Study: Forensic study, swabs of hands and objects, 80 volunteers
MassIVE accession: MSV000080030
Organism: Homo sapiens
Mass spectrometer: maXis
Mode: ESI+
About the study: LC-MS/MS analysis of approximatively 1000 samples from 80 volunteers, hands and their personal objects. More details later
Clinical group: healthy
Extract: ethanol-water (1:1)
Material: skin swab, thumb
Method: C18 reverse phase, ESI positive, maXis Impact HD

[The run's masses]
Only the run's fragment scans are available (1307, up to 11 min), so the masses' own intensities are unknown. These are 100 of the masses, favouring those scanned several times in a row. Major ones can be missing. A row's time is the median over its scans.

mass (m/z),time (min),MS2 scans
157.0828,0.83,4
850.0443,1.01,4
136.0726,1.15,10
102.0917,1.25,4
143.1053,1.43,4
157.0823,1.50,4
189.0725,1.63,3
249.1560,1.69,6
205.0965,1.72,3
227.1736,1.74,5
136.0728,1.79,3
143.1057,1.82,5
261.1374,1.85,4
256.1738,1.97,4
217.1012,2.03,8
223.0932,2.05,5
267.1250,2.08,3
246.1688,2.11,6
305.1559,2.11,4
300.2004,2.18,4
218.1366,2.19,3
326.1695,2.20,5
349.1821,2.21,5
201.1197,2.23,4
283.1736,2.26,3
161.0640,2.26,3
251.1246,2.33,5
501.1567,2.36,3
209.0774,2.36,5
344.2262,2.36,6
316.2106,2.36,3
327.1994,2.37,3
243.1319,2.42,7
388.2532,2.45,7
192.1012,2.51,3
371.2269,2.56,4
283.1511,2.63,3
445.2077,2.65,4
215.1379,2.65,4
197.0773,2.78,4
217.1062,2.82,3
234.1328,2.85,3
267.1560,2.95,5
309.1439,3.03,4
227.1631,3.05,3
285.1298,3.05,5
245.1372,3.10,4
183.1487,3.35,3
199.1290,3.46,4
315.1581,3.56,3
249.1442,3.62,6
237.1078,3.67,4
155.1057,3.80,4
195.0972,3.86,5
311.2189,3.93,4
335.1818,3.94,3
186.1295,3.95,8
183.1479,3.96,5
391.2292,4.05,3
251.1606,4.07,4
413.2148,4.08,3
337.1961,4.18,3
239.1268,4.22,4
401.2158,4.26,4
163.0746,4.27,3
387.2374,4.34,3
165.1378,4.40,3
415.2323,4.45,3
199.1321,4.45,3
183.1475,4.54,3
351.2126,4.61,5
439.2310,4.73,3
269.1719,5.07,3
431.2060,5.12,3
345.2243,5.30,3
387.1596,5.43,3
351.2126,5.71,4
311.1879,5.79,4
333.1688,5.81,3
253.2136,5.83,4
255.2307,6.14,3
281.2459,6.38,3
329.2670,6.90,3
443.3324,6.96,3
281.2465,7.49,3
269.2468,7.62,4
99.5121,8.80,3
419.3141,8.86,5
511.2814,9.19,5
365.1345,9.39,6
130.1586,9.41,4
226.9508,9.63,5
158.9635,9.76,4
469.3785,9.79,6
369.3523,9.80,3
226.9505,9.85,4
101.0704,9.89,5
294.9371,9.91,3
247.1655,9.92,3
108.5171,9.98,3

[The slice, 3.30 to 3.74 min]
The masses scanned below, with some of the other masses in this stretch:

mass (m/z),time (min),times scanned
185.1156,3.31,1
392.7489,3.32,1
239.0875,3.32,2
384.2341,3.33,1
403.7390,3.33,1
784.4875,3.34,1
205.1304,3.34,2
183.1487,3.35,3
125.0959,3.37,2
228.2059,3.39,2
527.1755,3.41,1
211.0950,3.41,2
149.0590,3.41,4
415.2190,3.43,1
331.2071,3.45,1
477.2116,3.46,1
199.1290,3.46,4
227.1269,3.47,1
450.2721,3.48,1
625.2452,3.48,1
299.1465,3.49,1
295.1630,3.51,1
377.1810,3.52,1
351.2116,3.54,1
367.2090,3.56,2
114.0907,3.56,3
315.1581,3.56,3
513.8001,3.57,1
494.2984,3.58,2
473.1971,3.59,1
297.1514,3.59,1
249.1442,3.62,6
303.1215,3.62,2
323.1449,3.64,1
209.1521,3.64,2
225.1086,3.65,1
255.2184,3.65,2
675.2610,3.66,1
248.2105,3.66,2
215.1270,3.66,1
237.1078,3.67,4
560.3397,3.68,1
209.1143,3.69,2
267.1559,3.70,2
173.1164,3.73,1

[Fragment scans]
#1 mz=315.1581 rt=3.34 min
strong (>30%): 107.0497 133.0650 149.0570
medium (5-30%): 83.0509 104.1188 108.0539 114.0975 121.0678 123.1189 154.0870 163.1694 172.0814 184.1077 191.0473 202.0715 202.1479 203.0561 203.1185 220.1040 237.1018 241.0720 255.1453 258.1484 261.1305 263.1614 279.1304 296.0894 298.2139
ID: Likely formula C19H22O4 ([M+H]+, ion C19H23O4+). Some main peaks are unassigned, so the spectrum may be mixed.

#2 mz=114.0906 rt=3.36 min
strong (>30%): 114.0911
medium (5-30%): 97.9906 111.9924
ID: Best ion formula, uncertain: C6H12NO+. This scan alone may not settle the call.

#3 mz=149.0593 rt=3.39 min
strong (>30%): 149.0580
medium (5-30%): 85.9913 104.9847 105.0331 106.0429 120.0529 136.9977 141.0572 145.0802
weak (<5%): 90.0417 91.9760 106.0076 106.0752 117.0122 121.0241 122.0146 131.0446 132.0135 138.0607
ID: Likely formula C9H8O2 ([M+H]+, ion C9H9O2+).

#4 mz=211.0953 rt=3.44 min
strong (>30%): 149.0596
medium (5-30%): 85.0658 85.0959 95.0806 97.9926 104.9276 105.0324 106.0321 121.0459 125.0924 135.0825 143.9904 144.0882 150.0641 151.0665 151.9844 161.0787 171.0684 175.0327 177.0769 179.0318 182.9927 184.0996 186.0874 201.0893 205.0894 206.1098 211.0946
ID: Likely formula C11H14O4 ([M+H]+, ion C11H15O4+).
Ranked candidates for C11H14O4 [M+H]+: 2-(2-Hydroxyethoxy)ethyl benzoate, O=C(OCCOCCO)c1ccccc1: 45%; none of these: 55%

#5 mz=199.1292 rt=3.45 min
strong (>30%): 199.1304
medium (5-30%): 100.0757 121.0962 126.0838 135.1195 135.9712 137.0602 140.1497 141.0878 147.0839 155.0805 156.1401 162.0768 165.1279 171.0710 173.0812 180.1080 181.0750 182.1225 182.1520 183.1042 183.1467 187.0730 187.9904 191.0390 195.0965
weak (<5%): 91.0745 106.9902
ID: By mass alone: 121.0962 C4H13N2O2+, 91.0745 C4H11O2+. No formula scored well. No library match.

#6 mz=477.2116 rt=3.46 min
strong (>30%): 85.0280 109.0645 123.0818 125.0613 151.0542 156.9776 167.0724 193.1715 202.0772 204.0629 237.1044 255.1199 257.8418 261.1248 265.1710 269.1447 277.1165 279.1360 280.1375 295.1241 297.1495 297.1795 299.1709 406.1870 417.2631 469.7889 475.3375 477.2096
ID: Precursor loses C6H12O6 to 297.1495. Best ion formula, uncertain: C25H33O9+. This scan alone may not settle the call. Some main peaks are unassigned, so the spectrum may be mixed.

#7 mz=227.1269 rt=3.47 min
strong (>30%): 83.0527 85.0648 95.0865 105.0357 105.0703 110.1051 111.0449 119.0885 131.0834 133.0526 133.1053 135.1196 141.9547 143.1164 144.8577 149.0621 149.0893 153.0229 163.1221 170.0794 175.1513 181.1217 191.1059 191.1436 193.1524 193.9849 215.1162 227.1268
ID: Precursor loses 2 H2O to 191.1059, CH2O2 to 181.1217. Composition C12H19O4+; not identified further. Some main peaks are unassigned, so the spectrum may be mixed.

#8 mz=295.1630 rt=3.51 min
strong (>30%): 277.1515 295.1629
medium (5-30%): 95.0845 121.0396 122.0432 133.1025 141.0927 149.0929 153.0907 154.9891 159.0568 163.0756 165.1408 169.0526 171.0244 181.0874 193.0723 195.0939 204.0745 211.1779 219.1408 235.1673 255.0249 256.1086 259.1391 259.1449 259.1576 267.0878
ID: Precursor loses H2O to 277.1515. Best ion formula, uncertain: C15H23N2O4+. This scan alone may not settle the call.

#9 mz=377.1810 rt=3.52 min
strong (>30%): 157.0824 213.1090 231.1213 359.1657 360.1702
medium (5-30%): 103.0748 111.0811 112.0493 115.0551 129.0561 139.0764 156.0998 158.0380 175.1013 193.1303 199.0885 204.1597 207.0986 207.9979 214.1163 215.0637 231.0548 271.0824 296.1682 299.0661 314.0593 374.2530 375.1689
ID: By mass alone: 112.0493 C4H6N3O+, 111.0811 C7H11O+. No formula scored well. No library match.

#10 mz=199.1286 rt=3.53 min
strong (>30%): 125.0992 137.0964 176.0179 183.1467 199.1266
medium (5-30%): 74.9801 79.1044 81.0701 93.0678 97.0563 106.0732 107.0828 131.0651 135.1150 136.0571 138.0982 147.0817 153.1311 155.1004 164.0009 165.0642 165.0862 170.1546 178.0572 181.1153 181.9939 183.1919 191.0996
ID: Precursor loses C5H8 to 131.0651. By mass alone: 81.0701 C6H9+. No formula scored well. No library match.

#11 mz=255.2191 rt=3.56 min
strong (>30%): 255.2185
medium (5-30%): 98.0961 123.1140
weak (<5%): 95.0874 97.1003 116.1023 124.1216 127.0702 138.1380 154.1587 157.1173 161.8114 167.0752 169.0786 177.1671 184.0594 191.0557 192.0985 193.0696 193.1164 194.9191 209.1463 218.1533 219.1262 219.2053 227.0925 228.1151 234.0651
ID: By mass alone: 154.1587 C10H20N+, 98.0961 C6H12N+. No formula scored well. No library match.

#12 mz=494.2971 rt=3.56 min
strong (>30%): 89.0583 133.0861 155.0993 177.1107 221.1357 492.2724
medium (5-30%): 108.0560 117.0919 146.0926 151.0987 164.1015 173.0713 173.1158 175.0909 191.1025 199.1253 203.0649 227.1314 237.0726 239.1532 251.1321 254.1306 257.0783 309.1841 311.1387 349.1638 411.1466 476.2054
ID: By mass alone: 133.0861 C6H13O3+, 89.0583 C4H9O2+. Possible markers: 133.0861 (polyethylene glycol unit), 89.0583 (polyethylene glycol unit). No formula scored well. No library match.

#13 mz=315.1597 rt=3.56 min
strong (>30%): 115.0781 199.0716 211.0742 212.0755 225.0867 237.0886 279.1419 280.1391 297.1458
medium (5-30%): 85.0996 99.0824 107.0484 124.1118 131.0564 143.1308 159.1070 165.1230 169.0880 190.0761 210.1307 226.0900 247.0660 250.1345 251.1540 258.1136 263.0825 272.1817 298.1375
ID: Composition C19H23O4+; not identified further. This scan alone may not settle the call. Some main peaks are unassigned, so the spectrum may be mixed.

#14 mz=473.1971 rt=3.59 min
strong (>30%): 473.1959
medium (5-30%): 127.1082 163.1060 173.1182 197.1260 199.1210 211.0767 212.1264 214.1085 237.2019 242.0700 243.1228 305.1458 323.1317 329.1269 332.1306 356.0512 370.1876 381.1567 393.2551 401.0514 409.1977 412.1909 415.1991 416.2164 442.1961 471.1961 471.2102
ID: Composition C20H34NaO11+; not identified further. Another ion of the same compound would help confirm this. Some main peaks are unassigned, so the spectrum may be mixed.

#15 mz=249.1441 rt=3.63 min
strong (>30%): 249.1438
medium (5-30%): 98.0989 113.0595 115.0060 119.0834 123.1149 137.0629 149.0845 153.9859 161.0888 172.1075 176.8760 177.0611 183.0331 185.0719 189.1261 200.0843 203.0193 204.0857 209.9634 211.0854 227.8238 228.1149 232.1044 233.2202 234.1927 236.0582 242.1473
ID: Best ion formula, uncertain: C13H22NaO3+. This scan alone may not settle the call. Some main peaks are unassigned, so the spectrum may be mixed.

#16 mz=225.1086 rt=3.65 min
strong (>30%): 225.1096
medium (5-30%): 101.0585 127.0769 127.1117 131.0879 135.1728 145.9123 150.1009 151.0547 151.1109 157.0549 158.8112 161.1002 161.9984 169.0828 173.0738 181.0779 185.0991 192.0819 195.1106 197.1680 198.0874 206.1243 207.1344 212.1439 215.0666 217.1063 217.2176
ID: Composition C10H18NaO4+; not identified further. Another ion of the same compound would help confirm this.

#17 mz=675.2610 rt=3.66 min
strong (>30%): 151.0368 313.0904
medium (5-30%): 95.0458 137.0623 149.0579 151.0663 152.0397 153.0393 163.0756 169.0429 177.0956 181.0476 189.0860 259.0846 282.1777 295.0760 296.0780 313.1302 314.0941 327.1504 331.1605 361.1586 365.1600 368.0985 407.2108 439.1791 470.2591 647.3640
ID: Best ion formula, uncertain: C34H43O14+. This scan alone may not settle the call. Some main peaks are unassigned, so the spectrum may be mixed.

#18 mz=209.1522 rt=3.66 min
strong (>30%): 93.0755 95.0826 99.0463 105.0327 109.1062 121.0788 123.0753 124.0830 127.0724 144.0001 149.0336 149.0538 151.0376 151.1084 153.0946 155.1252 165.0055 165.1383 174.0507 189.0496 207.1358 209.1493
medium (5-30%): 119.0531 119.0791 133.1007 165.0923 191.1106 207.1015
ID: By mass alone: 165.1383 C10H17N2+, 133.1007 C10H13+. No formula scored well. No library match.

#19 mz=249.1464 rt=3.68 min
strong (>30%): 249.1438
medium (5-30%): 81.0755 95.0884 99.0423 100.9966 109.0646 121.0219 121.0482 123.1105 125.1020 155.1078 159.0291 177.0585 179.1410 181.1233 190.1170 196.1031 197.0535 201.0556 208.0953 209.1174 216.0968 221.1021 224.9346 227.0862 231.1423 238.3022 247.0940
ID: Best ion formula, uncertain: C13H22NaO3+. This scan alone may not settle the call. Some main peaks are unassigned, so the spectrum may be mixed.

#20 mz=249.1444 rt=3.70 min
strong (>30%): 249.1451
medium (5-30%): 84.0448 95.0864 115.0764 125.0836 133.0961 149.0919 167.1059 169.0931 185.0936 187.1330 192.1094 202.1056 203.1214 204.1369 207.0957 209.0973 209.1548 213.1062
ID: Best ion formula, uncertain: C13H22NaO3+. This scan alone may not settle the call.

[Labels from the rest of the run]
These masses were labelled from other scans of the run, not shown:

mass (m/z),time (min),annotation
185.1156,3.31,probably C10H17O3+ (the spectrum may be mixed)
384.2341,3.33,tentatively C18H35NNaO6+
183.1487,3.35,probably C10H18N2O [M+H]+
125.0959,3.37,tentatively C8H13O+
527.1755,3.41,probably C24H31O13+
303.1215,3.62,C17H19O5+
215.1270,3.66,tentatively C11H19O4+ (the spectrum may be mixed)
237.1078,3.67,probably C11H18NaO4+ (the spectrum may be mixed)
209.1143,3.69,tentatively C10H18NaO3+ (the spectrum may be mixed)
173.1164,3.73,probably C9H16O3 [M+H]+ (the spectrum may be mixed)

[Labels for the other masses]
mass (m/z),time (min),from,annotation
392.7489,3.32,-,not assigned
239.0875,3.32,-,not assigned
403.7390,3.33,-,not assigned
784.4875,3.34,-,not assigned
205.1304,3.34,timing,probably [M+Na]+ of the molecule that gives 183.1487 (C10H18N2O)
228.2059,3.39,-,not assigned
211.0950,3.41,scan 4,probably C11H14O4 [M+H]+
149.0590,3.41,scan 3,probably C9H8O2 [M+H]+
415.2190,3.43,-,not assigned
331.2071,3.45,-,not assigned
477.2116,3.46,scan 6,tentatively C25H33O9+ (the spectrum may be mixed)
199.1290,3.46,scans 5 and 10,not assigned
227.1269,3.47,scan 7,probably C12H19O4+ (the spectrum may be mixed)
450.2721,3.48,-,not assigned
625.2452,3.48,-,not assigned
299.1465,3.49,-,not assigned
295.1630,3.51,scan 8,tentatively C15H23N2O4+
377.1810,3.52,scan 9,not assigned
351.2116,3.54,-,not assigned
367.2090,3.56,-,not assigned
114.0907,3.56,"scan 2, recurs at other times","tentatively C6H12NO+ (perhaps background, or a peak's tail)"
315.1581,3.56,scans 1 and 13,probably C19H22O4 [M+H]+ (the spectrum may be mixed)
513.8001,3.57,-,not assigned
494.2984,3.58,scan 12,not assigned
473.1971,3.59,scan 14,probably C20H34NaO11+ (the spectrum may be mixed)
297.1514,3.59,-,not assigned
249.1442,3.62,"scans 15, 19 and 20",tentatively C13H22NaO3+ (the spectrum may be mixed)
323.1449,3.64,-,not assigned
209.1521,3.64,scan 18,not assigned
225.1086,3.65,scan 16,probably C10H18NaO4+
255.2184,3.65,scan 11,not assigned
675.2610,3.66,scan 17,tentatively C34H43O14+ (the spectrum may be mixed)
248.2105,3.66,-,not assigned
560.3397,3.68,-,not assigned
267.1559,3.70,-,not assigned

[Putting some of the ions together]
- At 3.35 min, 2 masses probably come from one molecule, C10H18N2O: 183.1487 [M+H]+ and 205.1304 [M+Na]+.